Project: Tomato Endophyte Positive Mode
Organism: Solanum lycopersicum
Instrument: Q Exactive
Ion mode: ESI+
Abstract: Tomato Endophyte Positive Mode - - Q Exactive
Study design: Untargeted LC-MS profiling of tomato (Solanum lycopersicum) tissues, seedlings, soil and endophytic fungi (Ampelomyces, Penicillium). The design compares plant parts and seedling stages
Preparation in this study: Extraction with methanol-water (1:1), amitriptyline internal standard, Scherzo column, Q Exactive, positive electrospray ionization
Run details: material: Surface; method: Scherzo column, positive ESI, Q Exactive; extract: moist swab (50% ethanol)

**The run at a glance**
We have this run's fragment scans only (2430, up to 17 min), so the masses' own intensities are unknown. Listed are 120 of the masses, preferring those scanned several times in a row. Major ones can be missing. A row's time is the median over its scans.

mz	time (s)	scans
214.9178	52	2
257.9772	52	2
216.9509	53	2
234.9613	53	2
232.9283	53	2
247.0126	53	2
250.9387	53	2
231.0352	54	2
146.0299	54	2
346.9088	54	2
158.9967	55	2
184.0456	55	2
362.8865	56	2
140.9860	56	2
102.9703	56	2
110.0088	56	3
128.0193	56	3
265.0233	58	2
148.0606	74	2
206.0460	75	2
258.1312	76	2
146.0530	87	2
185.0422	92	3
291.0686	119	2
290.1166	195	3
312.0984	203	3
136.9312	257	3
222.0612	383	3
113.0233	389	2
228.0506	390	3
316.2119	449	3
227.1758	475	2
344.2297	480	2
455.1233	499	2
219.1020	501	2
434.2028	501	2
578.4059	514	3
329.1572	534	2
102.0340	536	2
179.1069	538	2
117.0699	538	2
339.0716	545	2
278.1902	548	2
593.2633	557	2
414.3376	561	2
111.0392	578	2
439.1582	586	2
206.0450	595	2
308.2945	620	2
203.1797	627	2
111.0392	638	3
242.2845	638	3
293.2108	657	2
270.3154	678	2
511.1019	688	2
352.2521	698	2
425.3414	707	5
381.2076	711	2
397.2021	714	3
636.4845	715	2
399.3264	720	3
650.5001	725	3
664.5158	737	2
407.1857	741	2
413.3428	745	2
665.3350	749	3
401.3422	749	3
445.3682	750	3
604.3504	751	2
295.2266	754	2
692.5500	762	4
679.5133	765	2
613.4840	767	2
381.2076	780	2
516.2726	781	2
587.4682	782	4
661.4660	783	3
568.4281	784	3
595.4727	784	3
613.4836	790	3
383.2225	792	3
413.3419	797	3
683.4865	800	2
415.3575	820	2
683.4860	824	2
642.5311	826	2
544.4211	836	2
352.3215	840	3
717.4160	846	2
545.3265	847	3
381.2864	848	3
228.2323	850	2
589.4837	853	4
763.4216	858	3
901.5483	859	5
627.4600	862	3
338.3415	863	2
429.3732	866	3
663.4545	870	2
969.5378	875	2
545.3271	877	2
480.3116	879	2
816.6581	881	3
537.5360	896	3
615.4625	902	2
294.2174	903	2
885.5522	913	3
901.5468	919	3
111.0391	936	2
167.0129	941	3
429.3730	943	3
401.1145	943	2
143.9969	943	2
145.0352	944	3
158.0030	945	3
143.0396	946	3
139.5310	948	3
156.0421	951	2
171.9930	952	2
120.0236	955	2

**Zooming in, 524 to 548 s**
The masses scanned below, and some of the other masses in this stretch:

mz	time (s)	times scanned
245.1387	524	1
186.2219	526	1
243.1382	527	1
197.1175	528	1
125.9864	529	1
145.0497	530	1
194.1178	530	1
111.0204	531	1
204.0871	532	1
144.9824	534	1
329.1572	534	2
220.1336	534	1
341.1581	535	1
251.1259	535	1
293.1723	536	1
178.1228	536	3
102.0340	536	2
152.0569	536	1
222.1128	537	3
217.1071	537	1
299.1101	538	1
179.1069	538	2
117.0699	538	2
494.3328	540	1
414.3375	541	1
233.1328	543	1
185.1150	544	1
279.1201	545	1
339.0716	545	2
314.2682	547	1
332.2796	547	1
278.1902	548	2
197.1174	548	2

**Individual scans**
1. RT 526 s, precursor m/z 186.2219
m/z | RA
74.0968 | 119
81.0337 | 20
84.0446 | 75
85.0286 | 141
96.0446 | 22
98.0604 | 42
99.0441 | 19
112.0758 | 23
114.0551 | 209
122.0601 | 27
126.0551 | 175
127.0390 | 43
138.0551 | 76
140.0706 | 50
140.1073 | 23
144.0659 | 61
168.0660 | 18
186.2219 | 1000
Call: Tentative composition C12H28N+. This scan alone may not settle the call.

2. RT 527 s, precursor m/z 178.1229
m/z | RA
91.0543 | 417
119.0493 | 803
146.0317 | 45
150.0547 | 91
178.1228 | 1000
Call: The ion is C11H16NO+.
Fragment ions: 178.1228 C11H16NO+ (precursor); 119.0493 C8H7O+ (loss of C3H9N); 91.0543 C7H7+ (loss of C4H9NO)

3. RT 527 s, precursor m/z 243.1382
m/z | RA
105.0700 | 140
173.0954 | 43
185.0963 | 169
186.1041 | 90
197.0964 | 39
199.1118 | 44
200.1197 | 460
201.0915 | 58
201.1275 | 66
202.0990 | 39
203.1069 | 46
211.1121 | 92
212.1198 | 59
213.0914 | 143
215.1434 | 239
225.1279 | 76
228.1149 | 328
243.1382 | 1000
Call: The ion is C16H19O2+.
Fragment ions: 243.1382 C16H19O2+ (precursor); 228.1149 C15H16O2+•; 225.1279 C16H17O+ (loss of H2O); 215.1434 C15H19O+ (loss of CO); 213.0914 C14H13O2+ (loss of C2H6); 212.1198 C15H16O+•; 211.1121 C15H15O+ (loss of CH4O); 203.1069 C13H15O2+ (loss of C3H4); 201.1275 C14H17O+ (loss of C2H2O); 201.0915 C13H13O2+ (loss of C3H6); 200.1197 C14H16O+•; 199.1118 C14H15O+ (loss of C2H4O); 197.0964 C14H13O+ (loss of C2H6O); 186.1041 C13H14O+•; 185.0963 C13H13O+ (loss of C3H6O); 173.0954 C12H13O+ (loss of C4H6O); 105.0700 C8H9+

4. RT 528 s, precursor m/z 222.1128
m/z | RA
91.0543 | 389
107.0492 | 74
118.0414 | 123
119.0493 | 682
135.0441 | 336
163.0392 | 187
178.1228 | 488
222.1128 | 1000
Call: The ion is C12H16NO3+.
Fragment ions: 222.1128 C12H16NO3+ (precursor); 178.1228 C11H16NO+ (loss of CO2); 163.0392 C9H7O3+ (loss of C3H9N); 135.0441 C8H7O2+ (loss of C4H9NO); 119.0493 C8H7O+; 118.0414 C8H6O+•; 107.0492 C7H7O+; 91.0543 C7H7+

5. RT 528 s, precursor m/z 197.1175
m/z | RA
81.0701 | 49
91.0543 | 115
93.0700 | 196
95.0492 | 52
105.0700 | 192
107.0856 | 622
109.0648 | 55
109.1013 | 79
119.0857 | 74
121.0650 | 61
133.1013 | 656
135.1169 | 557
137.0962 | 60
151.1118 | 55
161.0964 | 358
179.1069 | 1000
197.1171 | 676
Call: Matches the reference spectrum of Loliolide. Formula C11H16O3, ion [M+H]+, structure CC1(C)CC(O)CC2(C)OC(=O)C=C12. Regioisomers cannot be ruled out by MS2. (Organoheterocyclic compounds > Benzofurans).
Fragment ions: 197.1171 C11H17O3+ (precursor); 179.1069 C11H15O2+ (loss of H2O); 161.0964 C11H13O+ (loss of 2 H2O); 151.1118 C10H15O+ (loss of CH2O2); 137.0962 C9H13O+ (loss of C2H4O2); 135.1169 C10H15+ (loss of CH2O3); 133.1013 C10H13+ (loss of CH2O2 + H2O); 121.0650 C8H9O+ (loss of C3H8O2); 119.0857 C9H11+ (loss of C2H6O3); 109.1013 C8H13+ (loss of C3H4O3); 109.0648 C7H9O+ (loss of C4H8O2); 107.0856 C8H11+ (loss of C3H6O3); 105.0700 C8H9+ (loss of C3H8O3); 95.0492 C6H7O+; 93.0700 C7H9+; 91.0543 C7H7+; 81.0701 C6H9+

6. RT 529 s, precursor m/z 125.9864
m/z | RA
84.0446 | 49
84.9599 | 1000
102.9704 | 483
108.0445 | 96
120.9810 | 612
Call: Reads as calcium adduct ion (CaC3H4NO2+).

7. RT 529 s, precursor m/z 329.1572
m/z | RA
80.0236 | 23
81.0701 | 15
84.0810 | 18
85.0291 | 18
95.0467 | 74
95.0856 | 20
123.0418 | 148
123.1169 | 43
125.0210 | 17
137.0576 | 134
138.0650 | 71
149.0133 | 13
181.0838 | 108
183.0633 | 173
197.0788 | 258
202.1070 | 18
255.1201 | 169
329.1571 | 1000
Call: Likely formula C14H26O7 ([M+Na]+, ion C14H26NaO7+).
Fragment ions: 329.1571 C14H26NaO7+ (precursor); 255.1201 C11H20NaO5+ (loss of C3H6O2); 197.0788 C8H14NaO4+; 183.0633 C7H12NaO4+; 181.0838 C8H14NaO3+; 137.0576 C6H10NaO2+; 125.0210 C4H6NaO3+; 123.1169 C9H15+; 123.0418 C5H8NaO2+; 95.0856 C7H11+; 95.0467 C4H8NaO+; 85.0291 C4H5O2+; 81.0701 C6H9+

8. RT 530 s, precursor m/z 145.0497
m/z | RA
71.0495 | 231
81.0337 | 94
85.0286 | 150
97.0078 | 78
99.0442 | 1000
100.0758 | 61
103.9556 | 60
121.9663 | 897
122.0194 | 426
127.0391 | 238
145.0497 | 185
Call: The ion is C6H9O4+.
Fragment ions: 145.0497 C6H9O4+ (precursor); 127.0391 C6H7O3+ (loss of H2O); 99.0442 C5H7O2+ (loss of CH2O2); 85.0286 C4H5O2+ (loss of C2H4O2); 81.0337 C5H5O+ (loss of CH2O2 + H2O); 71.0495 C4H7O+ (loss of C2H2O3)

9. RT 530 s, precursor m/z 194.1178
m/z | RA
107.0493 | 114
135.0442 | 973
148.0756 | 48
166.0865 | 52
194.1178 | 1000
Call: The ion is C11H16NO2+.
Fragment ions: 194.1178 C11H16NO2+ (precursor); 166.0865 C9H12NO2+ (loss of C2H4); 148.0756 C9H10NO+ (loss of C2H6O); 135.0442 C8H7O2+ (loss of C3H9N); 107.0493 C7H7O+ (loss of C4H9NO)

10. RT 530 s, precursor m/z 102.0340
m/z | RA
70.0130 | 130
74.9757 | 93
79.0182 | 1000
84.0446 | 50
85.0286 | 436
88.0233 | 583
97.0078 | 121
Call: Unknown.

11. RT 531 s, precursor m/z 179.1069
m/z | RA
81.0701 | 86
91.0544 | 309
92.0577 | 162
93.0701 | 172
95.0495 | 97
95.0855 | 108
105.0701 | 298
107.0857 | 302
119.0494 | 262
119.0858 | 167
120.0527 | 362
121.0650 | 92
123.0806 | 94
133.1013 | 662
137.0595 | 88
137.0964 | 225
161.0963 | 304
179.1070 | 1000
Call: Likely formula C11H14O2 ([M+H]+, ion C11H15O2+).
Fragment ions: 179.1070 C11H15O2+ (precursor); 161.0963 C11H13O+ (loss of H2O); 137.0964 C9H13O+ (loss of C2H2O); 137.0595 C8H9O2+ (loss of C3H6); 133.1013 C10H13+ (loss of CH2O2); 123.0806 C8H11O+ (loss of C3H4O); 121.0650 C8H9O+ (loss of C3H6O); 119.0858 C9H11+ (loss of C2H4O2); 119.0494 C8H7O+ (loss of C3H8O); 107.0857 C8H11+ (loss of C3H4O2); 105.0701 C8H9+ (loss of C3H6O2); 95.0855 C7H11+ (loss of C4H4O2); 95.0495 C6H7O+ (loss of C5H8O); 93.0701 C7H9+ (loss of C4H6O2); 91.0544 C7H7+ (loss of C4H8O2); 81.0701 C6H9+ (loss of C5H6O2)
Possible structures (probability): Loliolide, CC1(C)CC(O)CC2(C)OC(=O)C=C12 as [M+H-H2O]+ (0.19); 4a,7-dimethyl-6,8a-dihydro-5H-chromen-2-one, CC1=CC2OC(=O)C=CC2(C)CC1 as [M+H]+ (0.04); not listed (0.77)

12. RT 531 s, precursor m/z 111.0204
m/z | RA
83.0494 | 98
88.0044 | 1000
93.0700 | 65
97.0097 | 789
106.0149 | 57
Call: Not annotated.

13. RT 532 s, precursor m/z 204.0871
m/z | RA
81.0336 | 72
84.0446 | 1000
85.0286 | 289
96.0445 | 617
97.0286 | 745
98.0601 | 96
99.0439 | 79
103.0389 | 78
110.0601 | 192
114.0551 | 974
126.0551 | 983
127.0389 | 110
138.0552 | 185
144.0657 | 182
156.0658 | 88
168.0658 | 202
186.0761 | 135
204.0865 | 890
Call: The ion is C8H14NO5+. Likely class: Organooxygen compounds.
Fragment ions: 204.0865 C8H14NO5+ (precursor); 186.0761 C8H12NO4+ (loss of H2O); 168.0658 C8H10NO3+ (loss of 2 H2O); 156.0658 C7H10NO3+ (loss of CH4O2); 144.0657 C6H10NO3+ (loss of C2H4O2); 138.0552 C7H8NO2+; 127.0389 C6H7O3+ (loss of C2H7NO2); 126.0551 C6H8NO2+ (loss of C2H6O3); 114.0551 C5H8NO2+ (loss of C3H6O3); 110.0601 C6H8NO+ (loss of C2H6O4); 103.0389 C4H7O3+; 99.0439 C5H7O2+; 98.0601 C5H8NO+; 97.0286 C5H5O2+; 96.0445 C5H6NO+; 85.0286 C4H5O2+; 84.0446 C4H6NO+; 81.0336 C5H5O+

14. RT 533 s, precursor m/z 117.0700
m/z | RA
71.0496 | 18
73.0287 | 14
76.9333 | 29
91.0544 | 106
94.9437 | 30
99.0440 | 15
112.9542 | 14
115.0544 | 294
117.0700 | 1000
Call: The ion is C9H9+.

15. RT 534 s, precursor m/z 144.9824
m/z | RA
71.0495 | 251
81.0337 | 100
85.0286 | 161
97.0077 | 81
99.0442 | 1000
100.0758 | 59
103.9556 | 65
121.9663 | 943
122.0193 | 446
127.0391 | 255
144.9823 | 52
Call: Likely inorganic or metal-containing ion. This scan alone may not settle the call.

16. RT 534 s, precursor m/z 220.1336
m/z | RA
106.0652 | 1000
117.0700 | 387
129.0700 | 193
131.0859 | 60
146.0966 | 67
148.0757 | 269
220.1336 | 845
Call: Likely formula C13H17NO2 ([M+H]+, ion C13H18NO2+).
Fragment ions: 220.1336 C13H18NO2+ (precursor); 148.0757 C9H10NO+ (loss of C4H8O); 146.0966 C10H12N+ (loss of C3H6O2); 131.0859 C10H11+ (loss of C3H7NO2); 129.0700 C10H9+ (loss of C3H9NO2); 117.0700 C9H9+; 106.0652 C7H8N+

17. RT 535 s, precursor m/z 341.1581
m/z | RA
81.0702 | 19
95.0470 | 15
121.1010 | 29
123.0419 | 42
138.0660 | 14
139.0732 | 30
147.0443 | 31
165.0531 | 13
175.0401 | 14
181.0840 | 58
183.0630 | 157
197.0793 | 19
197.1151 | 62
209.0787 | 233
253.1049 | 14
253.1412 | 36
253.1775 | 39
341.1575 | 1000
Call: Likely formula C15H26O7 ([M+Na]+, ion C15H26NaO7+).
Fragment ions: 341.1575 C15H26NaO7+ (precursor); 253.1775 C13H26NaO3+ (loss of C2O4); 253.1412 C12H22NaO4+ (loss of C3H4O3); 253.1049 C11H18NaO5+ (loss of C4H8O2); 209.0787 C9H14NaO4+; 197.1151 C9H18NaO3+; 197.0793 C8H14NaO4+; 183.0630 C7H12NaO4+; 181.0840 C8H14NaO3+; 175.0401 C10H7O3+; 165.0531 C7H10NaO3+; 147.0443 C9H7O2+; 139.0732 C6H12NaO2+; 123.0419 C5H8NaO2+; 121.1010 C9H13+; 95.0470 C4H8NaO+; 81.0702 C6H9+

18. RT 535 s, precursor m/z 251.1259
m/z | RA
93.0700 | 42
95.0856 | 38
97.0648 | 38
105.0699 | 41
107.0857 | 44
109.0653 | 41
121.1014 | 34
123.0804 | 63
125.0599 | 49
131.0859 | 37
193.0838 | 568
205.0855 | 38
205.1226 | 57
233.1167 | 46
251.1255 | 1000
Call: Tentative composition C12H20NaO4+.
Fragment ions: 251.1255 C12H20NaO4+ (precursor); 193.0838 C9H14NaO3+ (loss of C3H6O); 131.0859 C10H11+; 125.0599 C7H9O2+; 123.0804 C8H11O+; 121.1014 C9H13+; 109.0653 C7H9O+; 107.0857 C8H11+; 105.0699 C8H9+; 97.0648 C6H9O+; 95.0856 C7H11+; 93.0700 C7H9+

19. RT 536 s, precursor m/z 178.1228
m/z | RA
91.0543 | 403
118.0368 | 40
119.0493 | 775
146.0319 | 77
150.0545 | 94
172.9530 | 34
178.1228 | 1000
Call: The ion is C11H16NO+.
Fragment ions: 178.1228 C11H16NO+ (precursor); 119.0493 C8H7O+ (loss of C3H9N); 91.0543 C7H7+ (loss of C4H9NO)

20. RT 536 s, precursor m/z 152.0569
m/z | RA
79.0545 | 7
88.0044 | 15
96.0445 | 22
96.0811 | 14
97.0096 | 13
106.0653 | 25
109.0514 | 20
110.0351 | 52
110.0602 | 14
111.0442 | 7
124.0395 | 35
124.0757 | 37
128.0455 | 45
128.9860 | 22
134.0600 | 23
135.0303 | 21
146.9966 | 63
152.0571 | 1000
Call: The ion is C5H6N5O+.

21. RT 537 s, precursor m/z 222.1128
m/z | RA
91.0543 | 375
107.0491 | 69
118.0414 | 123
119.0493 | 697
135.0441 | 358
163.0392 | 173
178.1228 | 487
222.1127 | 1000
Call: The ion is C12H16NO3+.
Fragment ions: 222.1127 C12H16NO3+ (precursor); 178.1228 C11H16NO+ (loss of CO2); 163.0392 C9H7O3+ (loss of C3H9N); 135.0441 C8H7O2+ (loss of C4H9NO); 119.0493 C8H7O+; 118.0414 C8H6O+•; 107.0491 C7H7O+; 91.0543 C7H7+

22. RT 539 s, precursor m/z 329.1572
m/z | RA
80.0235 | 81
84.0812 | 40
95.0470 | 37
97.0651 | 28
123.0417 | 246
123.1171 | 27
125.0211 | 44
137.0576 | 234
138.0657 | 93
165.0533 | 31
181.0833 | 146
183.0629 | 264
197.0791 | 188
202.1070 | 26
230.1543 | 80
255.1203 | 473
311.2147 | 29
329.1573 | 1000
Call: Likely formula C14H26O7 ([M+Na]+, ion C14H26NaO7+).
Fragment ions: 329.1573 C14H26NaO7+ (precursor); 255.1203 C11H20NaO5+ (loss of C3H6O2); 197.0791 C8H14NaO4+; 183.0629 C7H12NaO4+; 181.0833 C8H14NaO3+; 165.0533 C7H10NaO3+; 137.0576 C6H10NaO2+; 125.0211 C4H6NaO3+; 123.1171 C9H15+; 123.0417 C5H8NaO2+; 97.0651 C6H9O+; 95.0470 C4H8NaO+

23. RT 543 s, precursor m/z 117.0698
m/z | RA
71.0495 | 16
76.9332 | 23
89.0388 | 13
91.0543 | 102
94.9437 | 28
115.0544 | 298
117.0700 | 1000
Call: The ion is C9H9+.

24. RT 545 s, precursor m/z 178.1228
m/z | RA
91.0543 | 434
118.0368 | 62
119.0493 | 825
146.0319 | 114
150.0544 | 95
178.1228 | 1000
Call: The ion is C11H16NO+.
Fragment ions: 178.1228 C11H16NO+ (precursor); 119.0493 C8H7O+ (loss of C3H9N); 91.0543 C7H7+ (loss of C4H9NO)

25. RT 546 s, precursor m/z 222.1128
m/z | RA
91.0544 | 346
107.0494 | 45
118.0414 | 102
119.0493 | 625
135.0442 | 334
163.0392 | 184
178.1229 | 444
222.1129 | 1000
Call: The ion is C12H16NO3+.
Fragment ions: 222.1129 C12H16NO3+ (precursor); 178.1229 C11H16NO+ (loss of CO2); 163.0392 C9H7O3+ (loss of C3H9N); 135.0442 C8H7O2+ (loss of C4H9NO); 119.0493 C8H7O+; 118.0414 C8H6O+•; 107.0494 C7H7O+; 91.0544 C7H7+

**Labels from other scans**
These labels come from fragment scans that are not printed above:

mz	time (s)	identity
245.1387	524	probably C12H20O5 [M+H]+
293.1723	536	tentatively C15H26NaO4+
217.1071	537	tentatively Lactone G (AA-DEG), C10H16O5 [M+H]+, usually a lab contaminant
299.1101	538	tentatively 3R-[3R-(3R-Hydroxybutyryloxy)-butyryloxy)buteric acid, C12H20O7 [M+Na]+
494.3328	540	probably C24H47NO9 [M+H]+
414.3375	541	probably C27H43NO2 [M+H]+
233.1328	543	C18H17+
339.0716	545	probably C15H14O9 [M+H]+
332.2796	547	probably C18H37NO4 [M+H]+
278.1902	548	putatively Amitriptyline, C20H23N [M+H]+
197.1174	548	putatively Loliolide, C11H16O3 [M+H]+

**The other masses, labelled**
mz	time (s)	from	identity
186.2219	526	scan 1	tentatively C12H28N+
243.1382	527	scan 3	C16H19O2+
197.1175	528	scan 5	putatively Loliolide, C11H16O3 [M+H]+
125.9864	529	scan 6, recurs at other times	probably a calcium adduct ion (perhaps background, or a peak's tail)
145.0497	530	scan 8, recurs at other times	C6H9O4+ (perhaps background, or a peak's tail)
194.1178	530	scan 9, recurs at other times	C11H16NO2+ (perhaps background, or a peak's tail)
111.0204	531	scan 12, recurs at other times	unlabelled (perhaps background, or a peak's tail)
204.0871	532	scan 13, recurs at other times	C8H14NO5+ (perhaps background, or a peak's tail)
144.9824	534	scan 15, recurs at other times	probably an inorganic or metal-containing ion (perhaps background, or a peak's tail)
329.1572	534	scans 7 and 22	probably C14H26O7 [M+Na]+
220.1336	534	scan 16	probably C13H17NO2 [M+H]+
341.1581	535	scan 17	probably C15H26O7 [M+Na]+
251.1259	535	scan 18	tentatively C12H20NaO4+
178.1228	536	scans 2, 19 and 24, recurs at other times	C11H16NO+ (perhaps background, or a peak's tail)
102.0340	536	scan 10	unlabelled
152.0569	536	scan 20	probably C5H6N5O+
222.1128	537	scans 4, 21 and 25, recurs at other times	C12H16NO3+ (perhaps background, or a peak's tail)
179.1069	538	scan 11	probably C11H14O2 [M+H]+
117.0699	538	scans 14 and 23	probably C9H9+
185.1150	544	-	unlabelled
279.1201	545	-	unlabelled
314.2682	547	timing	probably [M+H-H2O]+ of the molecule that gives 332.2796 (C18H37NO4)

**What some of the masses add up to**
- At 547 s, 2 masses probably come from one molecule, C18H37NO4: 332.2796 [M+H]+ and 314.2682 [M+H-H2O]+.